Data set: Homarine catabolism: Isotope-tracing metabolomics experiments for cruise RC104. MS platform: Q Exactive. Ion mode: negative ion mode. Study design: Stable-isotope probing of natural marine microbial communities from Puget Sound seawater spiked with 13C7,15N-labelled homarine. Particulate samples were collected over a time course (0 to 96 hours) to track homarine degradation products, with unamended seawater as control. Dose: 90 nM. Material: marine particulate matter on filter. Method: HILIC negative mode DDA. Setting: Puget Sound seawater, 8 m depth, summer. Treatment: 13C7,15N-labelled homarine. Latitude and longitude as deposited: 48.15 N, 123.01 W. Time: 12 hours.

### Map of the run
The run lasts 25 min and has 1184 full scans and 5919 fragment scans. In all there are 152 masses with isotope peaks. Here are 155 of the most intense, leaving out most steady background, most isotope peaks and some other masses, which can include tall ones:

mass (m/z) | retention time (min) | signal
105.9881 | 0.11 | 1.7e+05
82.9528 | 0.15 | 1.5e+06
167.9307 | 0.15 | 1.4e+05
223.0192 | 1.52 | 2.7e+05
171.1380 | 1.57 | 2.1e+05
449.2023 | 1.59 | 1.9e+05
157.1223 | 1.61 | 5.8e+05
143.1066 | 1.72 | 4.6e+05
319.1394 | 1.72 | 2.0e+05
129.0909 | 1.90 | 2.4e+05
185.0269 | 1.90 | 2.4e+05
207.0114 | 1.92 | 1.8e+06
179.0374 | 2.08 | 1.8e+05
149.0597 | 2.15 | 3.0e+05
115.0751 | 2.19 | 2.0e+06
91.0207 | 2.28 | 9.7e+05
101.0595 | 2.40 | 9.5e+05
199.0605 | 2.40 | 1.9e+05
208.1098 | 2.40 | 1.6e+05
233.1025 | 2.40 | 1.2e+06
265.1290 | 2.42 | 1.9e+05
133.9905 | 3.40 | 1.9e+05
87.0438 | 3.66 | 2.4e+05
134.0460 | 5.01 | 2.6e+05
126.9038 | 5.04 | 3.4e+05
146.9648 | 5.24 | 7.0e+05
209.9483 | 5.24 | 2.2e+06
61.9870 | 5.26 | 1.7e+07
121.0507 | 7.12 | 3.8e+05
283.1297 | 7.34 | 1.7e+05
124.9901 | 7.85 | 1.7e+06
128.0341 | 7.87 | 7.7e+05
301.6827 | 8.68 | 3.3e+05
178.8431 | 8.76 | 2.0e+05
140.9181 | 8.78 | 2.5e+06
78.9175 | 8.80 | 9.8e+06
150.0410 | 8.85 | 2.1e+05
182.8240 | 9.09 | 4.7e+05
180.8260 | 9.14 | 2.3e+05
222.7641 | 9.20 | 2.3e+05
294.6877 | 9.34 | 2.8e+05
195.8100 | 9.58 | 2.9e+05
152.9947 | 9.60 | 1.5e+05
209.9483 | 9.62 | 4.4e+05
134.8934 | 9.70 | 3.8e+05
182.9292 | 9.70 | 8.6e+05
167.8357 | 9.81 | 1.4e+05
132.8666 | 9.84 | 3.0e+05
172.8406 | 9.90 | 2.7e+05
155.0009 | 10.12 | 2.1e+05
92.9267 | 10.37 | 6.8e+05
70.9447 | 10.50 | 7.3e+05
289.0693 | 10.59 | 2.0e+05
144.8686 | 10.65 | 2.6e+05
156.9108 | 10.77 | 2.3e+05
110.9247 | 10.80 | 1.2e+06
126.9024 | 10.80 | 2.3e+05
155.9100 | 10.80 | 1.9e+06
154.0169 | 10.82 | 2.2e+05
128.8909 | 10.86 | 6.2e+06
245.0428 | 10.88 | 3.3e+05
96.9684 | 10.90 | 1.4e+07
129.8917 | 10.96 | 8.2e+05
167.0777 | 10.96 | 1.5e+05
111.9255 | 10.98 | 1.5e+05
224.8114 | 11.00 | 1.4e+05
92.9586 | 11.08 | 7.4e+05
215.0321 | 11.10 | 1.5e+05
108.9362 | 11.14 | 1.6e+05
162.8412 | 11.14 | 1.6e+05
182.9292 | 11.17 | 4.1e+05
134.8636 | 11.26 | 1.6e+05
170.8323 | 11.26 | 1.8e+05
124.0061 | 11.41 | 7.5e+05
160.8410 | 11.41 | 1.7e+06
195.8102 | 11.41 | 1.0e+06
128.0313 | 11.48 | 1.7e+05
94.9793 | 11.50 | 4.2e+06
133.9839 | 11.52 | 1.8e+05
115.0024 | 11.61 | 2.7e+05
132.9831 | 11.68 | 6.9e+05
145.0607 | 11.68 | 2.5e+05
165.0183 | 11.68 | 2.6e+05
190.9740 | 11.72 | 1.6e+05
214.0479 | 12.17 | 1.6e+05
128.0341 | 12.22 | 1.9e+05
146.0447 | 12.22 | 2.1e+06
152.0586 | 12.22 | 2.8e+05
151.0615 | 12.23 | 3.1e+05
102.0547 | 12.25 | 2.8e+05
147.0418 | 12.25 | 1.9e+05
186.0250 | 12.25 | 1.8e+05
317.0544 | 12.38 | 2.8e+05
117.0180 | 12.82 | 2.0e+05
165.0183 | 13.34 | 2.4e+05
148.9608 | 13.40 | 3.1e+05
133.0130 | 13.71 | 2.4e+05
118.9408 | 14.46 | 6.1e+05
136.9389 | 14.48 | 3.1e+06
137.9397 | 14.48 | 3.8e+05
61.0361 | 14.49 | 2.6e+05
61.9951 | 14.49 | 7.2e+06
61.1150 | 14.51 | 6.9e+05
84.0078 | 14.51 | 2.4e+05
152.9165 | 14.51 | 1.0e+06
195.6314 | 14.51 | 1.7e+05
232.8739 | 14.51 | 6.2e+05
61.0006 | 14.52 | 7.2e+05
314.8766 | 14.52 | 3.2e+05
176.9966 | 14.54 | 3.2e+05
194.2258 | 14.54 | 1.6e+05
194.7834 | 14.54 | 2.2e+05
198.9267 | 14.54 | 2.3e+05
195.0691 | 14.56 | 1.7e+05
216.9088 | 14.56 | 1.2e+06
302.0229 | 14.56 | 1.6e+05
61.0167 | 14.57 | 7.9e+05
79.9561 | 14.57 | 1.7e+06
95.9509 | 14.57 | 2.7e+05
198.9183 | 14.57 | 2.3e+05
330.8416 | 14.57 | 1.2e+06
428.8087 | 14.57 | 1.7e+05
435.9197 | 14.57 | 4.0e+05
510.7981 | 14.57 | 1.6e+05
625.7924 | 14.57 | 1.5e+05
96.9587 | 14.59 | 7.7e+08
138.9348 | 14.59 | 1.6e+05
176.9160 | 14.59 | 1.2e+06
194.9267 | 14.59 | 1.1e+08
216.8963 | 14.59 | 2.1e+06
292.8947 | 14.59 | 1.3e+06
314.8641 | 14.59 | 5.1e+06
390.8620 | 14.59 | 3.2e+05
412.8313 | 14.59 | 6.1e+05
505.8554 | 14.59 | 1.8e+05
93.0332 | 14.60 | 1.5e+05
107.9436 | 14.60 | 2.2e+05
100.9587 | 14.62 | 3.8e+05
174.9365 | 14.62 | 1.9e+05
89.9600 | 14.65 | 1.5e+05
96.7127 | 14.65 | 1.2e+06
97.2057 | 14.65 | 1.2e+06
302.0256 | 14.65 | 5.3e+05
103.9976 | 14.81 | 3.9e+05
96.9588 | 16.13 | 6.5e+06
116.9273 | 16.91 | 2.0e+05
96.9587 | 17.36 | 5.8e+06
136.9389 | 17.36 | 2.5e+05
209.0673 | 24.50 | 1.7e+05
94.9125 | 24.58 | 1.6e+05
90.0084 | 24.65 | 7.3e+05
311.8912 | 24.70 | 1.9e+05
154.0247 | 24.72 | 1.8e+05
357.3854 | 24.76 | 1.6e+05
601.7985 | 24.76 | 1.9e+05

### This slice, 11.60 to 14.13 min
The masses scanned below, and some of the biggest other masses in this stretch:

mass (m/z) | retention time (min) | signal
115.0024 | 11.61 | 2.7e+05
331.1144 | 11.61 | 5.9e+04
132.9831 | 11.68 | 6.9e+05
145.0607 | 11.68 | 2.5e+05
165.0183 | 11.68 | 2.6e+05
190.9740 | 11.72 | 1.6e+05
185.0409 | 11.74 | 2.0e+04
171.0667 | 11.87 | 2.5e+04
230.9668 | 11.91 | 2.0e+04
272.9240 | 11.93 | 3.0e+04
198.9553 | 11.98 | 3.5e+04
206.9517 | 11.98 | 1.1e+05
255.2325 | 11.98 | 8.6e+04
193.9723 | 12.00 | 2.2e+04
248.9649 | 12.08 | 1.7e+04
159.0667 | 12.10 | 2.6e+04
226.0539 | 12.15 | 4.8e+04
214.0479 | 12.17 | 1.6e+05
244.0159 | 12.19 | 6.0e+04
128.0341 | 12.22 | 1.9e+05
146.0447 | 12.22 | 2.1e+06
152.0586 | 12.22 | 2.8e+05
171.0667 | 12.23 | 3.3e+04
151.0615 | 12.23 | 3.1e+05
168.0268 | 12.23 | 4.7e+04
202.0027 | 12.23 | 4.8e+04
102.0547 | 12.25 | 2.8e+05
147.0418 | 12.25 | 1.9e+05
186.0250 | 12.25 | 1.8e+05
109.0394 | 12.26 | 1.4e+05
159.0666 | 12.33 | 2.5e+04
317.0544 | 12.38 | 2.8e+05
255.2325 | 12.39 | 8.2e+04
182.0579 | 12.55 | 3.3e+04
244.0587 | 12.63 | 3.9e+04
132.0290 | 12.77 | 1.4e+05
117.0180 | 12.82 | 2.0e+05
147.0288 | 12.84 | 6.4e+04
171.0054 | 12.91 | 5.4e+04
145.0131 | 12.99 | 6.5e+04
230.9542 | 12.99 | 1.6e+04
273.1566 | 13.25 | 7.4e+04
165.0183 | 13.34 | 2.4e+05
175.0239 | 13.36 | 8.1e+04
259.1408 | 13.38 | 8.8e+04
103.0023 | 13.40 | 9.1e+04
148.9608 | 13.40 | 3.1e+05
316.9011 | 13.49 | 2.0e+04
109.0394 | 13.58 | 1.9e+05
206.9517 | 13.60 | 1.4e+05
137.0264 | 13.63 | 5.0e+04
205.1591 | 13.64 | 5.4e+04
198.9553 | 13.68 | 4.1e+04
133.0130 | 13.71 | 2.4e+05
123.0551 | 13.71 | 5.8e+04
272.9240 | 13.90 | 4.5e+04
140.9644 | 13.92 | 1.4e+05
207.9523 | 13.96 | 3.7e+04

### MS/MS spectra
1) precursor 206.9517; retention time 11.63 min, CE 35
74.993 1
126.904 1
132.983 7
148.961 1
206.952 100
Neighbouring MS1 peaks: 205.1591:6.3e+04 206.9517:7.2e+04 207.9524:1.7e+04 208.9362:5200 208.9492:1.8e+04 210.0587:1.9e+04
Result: Reads as inorganic or metal-containing ion. A better scan would help confirm this. (p = 0.78)

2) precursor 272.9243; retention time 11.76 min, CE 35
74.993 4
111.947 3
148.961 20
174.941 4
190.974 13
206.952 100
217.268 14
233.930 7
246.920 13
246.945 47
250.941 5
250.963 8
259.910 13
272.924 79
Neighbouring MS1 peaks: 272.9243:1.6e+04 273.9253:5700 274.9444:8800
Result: Reads as inorganic or metal-containing ion. (p = 0.80)

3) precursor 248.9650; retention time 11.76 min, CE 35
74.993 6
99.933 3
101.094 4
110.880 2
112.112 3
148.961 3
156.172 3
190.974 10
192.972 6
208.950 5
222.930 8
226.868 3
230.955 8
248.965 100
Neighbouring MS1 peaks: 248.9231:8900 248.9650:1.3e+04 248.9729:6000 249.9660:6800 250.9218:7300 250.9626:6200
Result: Reads as inorganic or metal-containing ion. (p = 0.80) The spectrum may be mixed.

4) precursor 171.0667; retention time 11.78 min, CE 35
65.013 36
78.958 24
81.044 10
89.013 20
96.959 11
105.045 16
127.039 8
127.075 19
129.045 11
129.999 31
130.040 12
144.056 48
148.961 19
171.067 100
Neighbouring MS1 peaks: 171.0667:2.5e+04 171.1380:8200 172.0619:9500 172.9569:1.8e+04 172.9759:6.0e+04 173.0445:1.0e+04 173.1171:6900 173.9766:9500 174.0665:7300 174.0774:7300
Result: Best ion formula, uncertain: C9H7N4-. This spectrum alone may not be enough to confirm it.

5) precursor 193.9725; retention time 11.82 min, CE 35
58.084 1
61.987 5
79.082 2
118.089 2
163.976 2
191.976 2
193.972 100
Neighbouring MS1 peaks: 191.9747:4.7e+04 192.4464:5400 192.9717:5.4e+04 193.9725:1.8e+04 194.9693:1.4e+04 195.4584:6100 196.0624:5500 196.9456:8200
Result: Reads as inorganic or metal-containing ion. A better scan would help confirm this. (p = 0.78)

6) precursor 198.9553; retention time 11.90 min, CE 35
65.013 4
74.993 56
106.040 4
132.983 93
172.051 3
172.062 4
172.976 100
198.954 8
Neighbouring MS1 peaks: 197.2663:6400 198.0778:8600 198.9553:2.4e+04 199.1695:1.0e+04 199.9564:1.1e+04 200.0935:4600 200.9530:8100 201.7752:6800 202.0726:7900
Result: Reads as inorganic or metal-containing ion. (p = 0.80)

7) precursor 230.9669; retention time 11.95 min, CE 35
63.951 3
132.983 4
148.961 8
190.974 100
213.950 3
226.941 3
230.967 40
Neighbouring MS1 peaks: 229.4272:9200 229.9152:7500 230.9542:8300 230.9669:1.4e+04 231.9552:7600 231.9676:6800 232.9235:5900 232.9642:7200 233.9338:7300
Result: Reads as inorganic or metal-containing ion. (p = 0.80)

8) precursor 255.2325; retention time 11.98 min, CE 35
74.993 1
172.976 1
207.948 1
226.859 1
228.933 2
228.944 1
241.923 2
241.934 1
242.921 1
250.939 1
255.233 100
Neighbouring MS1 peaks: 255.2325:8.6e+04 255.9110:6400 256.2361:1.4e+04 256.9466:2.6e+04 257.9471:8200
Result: Best ion formula, uncertain: C16H31O2-.

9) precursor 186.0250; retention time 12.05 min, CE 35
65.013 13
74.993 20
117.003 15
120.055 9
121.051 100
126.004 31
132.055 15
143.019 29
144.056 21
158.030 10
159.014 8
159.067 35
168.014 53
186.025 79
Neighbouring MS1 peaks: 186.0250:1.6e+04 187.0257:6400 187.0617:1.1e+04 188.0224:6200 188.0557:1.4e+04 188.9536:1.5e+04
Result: Losses from the precursor: H2O to 168.014, HNCO to 143.019, C2H4O2 to 126.004. Formula: undetermined. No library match.

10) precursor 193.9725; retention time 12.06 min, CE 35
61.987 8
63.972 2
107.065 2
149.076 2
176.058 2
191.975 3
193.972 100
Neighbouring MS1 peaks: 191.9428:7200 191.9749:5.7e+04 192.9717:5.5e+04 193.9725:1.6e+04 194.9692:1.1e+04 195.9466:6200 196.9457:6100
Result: Reads as inorganic or metal-containing ion. A better scan would help confirm this. (p = 0.78)

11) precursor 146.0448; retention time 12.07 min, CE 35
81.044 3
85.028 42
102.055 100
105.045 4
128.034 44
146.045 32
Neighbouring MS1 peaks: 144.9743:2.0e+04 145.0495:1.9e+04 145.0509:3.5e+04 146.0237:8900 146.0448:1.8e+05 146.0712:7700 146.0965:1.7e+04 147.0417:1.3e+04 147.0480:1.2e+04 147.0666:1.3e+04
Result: Losses from the precursor: H2O to 128.034, CO2 to 102.055. Formula: undetermined. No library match.

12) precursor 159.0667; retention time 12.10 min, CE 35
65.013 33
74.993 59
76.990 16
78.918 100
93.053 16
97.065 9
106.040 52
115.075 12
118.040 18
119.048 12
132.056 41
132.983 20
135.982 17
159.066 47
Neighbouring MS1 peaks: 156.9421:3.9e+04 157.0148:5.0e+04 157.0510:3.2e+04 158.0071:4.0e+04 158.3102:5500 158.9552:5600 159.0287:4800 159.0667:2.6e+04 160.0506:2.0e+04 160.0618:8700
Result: Best ion formula, uncertain: C7H11O4-. A better scan would help confirm this. Much of the strong signal is not assigned to this ion.

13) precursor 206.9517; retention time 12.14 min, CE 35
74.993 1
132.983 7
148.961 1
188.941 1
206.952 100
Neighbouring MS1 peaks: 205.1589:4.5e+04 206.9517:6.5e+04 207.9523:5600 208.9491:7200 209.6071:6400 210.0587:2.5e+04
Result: Reads as inorganic or metal-containing ion. A better scan would help confirm this. (p = 0.78)

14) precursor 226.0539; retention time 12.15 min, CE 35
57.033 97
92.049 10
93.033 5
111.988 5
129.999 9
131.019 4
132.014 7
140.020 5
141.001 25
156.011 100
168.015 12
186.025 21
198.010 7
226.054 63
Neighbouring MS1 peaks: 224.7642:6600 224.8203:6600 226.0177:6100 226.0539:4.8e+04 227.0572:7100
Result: Ion formula C10H12NO3S-; adduct and structure open. A better scan would help confirm this.

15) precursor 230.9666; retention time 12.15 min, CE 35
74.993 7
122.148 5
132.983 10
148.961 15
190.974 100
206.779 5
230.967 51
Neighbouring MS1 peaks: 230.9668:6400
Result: Reads as inorganic or metal-containing ion. (p = 0.80)

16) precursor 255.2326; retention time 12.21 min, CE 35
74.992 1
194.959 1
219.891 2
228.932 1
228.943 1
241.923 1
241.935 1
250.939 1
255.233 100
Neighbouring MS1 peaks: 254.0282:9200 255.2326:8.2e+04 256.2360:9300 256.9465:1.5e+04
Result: Ion formula C16H31O2-; adduct and structure open.

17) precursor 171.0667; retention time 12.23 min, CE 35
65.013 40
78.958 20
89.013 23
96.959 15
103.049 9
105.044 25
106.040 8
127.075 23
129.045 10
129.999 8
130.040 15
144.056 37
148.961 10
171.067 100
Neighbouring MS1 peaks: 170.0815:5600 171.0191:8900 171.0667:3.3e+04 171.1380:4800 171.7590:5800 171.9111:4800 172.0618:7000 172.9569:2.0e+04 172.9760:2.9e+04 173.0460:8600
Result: Best ion formula, uncertain: C9H7N4-. This spectrum alone may not be enough to confirm it.

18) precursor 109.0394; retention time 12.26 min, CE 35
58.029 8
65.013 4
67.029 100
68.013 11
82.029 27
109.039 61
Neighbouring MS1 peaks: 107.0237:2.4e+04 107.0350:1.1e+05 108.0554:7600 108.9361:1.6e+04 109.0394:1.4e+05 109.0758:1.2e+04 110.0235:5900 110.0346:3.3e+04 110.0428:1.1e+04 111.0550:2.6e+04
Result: Losses from the precursor: HCN to 82.029, C2H2O to 67.029. Formula: undetermined. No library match.

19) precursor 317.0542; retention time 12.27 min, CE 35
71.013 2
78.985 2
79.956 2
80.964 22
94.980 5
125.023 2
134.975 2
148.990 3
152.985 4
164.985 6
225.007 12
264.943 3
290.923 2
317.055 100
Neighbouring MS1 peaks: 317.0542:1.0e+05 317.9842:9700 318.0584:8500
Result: Ion formula C9H17O10S-; adduct and structure open. A better scan would help confirm this.

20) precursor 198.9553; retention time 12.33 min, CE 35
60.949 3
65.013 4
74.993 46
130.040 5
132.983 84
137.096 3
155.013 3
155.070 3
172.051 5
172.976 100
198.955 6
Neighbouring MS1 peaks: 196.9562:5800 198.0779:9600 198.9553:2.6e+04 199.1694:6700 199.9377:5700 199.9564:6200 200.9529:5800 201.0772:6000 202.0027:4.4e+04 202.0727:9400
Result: Reads as inorganic or metal-containing ion. (p = 0.80)

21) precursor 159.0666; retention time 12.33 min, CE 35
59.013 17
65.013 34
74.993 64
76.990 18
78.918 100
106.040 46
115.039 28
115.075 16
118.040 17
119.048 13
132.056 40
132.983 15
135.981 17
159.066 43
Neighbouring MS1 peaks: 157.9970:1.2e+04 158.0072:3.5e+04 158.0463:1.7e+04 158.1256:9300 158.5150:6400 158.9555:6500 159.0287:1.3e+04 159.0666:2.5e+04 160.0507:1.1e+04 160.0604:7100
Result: Best ion formula, uncertain: C7H11O4-. A better scan would help confirm this. Much of the strong signal is not assigned to this ion.

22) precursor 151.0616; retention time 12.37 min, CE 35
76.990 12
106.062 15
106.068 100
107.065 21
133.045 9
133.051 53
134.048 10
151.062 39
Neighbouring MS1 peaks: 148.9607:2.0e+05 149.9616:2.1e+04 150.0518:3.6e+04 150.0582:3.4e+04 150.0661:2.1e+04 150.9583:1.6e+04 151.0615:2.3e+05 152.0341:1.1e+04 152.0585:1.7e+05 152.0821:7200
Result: Losses from the precursor: H2O to 133.051. Fragments with one fitting formula: 133.051 C5H9O4-. Formula: undetermined. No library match.

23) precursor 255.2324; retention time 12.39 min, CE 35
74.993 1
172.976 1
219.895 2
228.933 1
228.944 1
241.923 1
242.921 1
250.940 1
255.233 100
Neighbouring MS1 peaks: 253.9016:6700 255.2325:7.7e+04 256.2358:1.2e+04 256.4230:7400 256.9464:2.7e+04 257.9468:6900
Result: Ion formula C16H31O2-; adduct and structure open.

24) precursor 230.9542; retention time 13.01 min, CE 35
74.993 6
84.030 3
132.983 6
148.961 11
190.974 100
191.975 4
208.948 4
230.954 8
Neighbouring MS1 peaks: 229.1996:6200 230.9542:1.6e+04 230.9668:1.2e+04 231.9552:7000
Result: Reads as inorganic or metal-containing ion. (p = 0.80)

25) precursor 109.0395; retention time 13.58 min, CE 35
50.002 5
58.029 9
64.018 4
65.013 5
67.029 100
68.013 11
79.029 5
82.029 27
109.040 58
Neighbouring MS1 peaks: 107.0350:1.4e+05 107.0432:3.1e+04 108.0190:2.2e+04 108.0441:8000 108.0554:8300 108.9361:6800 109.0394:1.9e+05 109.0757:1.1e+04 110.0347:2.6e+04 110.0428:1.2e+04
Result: Losses from the precursor: HCN to 82.029, C2H2O to 67.029. Formula: undetermined. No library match.

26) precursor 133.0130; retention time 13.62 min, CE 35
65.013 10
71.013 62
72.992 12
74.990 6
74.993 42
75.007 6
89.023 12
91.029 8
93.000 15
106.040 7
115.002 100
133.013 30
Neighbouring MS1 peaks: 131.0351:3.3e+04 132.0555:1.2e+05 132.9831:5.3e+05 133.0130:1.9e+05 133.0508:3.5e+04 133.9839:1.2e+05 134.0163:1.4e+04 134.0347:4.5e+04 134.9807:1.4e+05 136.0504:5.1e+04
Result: Losses from the precursor: H2O to 115.002. Formula: undetermined. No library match. The spectrum may be mixed.

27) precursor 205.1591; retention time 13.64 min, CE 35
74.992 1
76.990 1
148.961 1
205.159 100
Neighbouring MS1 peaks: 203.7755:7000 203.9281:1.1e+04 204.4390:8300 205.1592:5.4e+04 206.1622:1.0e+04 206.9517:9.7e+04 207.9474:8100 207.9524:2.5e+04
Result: Best ion formula, uncertain: C14H21O-. A better scan would help confirm this.

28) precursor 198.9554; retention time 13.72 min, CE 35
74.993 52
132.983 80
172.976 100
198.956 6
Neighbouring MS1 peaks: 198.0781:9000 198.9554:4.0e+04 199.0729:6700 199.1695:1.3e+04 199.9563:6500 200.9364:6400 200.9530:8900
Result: Reads as inorganic or metal-containing ion. (p = 0.80)

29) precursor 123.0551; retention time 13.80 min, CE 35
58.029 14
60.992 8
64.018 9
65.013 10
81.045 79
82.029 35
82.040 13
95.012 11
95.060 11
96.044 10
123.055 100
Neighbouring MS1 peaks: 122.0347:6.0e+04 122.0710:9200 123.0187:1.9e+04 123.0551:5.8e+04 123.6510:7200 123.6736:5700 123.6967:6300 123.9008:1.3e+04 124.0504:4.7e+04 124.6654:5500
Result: Losses from the precursor: HCN to 96.044, CO to 95.060, C2H2O to 81.045. Formula: undetermined. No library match.

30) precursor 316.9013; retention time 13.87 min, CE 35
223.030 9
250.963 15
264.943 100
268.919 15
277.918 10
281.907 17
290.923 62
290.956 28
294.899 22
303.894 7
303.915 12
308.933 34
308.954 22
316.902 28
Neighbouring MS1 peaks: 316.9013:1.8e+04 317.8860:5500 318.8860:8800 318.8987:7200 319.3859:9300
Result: Reads as inorganic or metal-containing ion. (p = 0.80)

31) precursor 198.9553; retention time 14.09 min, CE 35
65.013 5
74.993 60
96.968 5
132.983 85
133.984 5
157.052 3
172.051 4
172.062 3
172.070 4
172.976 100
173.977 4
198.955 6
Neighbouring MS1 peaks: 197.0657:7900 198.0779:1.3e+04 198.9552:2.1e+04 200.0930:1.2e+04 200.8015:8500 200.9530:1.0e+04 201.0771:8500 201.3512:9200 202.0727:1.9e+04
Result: Reads as inorganic or metal-containing ion. (p = 0.80)

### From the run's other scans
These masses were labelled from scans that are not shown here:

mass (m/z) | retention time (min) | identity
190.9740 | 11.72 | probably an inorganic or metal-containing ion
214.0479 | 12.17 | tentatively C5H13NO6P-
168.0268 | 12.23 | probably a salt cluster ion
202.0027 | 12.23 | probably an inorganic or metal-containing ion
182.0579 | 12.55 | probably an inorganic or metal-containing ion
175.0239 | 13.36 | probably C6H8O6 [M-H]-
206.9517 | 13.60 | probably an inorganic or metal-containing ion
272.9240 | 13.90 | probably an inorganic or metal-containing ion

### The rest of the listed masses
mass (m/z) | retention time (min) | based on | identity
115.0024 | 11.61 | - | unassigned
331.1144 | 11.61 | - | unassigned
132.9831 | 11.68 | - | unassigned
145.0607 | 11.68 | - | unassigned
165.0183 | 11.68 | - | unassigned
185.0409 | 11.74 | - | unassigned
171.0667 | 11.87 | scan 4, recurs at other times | tentatively C9H7N4- (perhaps background, or a peak's tail)
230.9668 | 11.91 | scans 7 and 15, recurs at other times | probably an inorganic or metal-containing ion (perhaps background, or a peak's tail)
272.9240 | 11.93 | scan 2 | probably an inorganic or metal-containing ion
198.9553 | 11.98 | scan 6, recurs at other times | probably an inorganic or metal-containing ion (perhaps background, or a peak's tail)
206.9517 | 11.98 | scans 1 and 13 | probably an inorganic or metal-containing ion
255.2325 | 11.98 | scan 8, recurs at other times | tentatively C16H31O2- (perhaps background, or a peak's tail)
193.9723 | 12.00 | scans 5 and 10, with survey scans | probably an isotope peak of 191.9748
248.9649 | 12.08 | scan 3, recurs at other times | probably an inorganic or metal-containing ion (perhaps background, or a peak's tail)
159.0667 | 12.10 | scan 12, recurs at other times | tentatively C7H11O4- (the spectrum may be mixed) (perhaps background, or a peak's tail)
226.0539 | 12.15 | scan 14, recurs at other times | probably C10H12NO3S- (perhaps background, or a peak's tail)
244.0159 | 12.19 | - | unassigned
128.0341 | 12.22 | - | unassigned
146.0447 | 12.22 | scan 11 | unassigned
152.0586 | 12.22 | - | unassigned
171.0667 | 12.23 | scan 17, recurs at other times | tentatively C9H7N4- (perhaps background, or a peak's tail)
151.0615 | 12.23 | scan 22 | unassigned
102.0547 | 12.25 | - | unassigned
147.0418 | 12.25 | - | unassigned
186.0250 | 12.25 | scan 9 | unassigned
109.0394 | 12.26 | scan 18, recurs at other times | unassigned (perhaps background, or a peak's tail)
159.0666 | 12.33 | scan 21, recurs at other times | tentatively C7H11O4- (the spectrum may be mixed) (perhaps background, or a peak's tail)
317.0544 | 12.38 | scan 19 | probably C9H17O10S-
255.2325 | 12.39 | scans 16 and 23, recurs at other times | probably C16H31O2- (perhaps background, or a peak's tail)
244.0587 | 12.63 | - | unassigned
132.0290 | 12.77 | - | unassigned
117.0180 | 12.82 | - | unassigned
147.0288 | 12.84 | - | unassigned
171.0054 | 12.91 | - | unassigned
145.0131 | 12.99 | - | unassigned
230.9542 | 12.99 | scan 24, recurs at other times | probably an inorganic or metal-containing ion (perhaps background, or a peak's tail)
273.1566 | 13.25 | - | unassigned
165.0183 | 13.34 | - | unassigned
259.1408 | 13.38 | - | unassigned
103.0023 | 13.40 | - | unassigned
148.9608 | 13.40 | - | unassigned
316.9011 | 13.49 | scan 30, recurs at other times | probably an inorganic or metal-containing ion (perhaps background, or a peak's tail)
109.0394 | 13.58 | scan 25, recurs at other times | unassigned (perhaps background, or a peak's tail)
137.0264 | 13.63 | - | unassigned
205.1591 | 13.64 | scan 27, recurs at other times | tentatively C14H21O- (perhaps background, or a peak's tail)
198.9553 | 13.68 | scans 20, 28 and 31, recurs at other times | probably an inorganic or metal-containing ion (perhaps background, or a peak's tail)
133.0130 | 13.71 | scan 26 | unassigned
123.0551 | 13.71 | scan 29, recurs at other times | unassigned (perhaps background, or a peak's tail)
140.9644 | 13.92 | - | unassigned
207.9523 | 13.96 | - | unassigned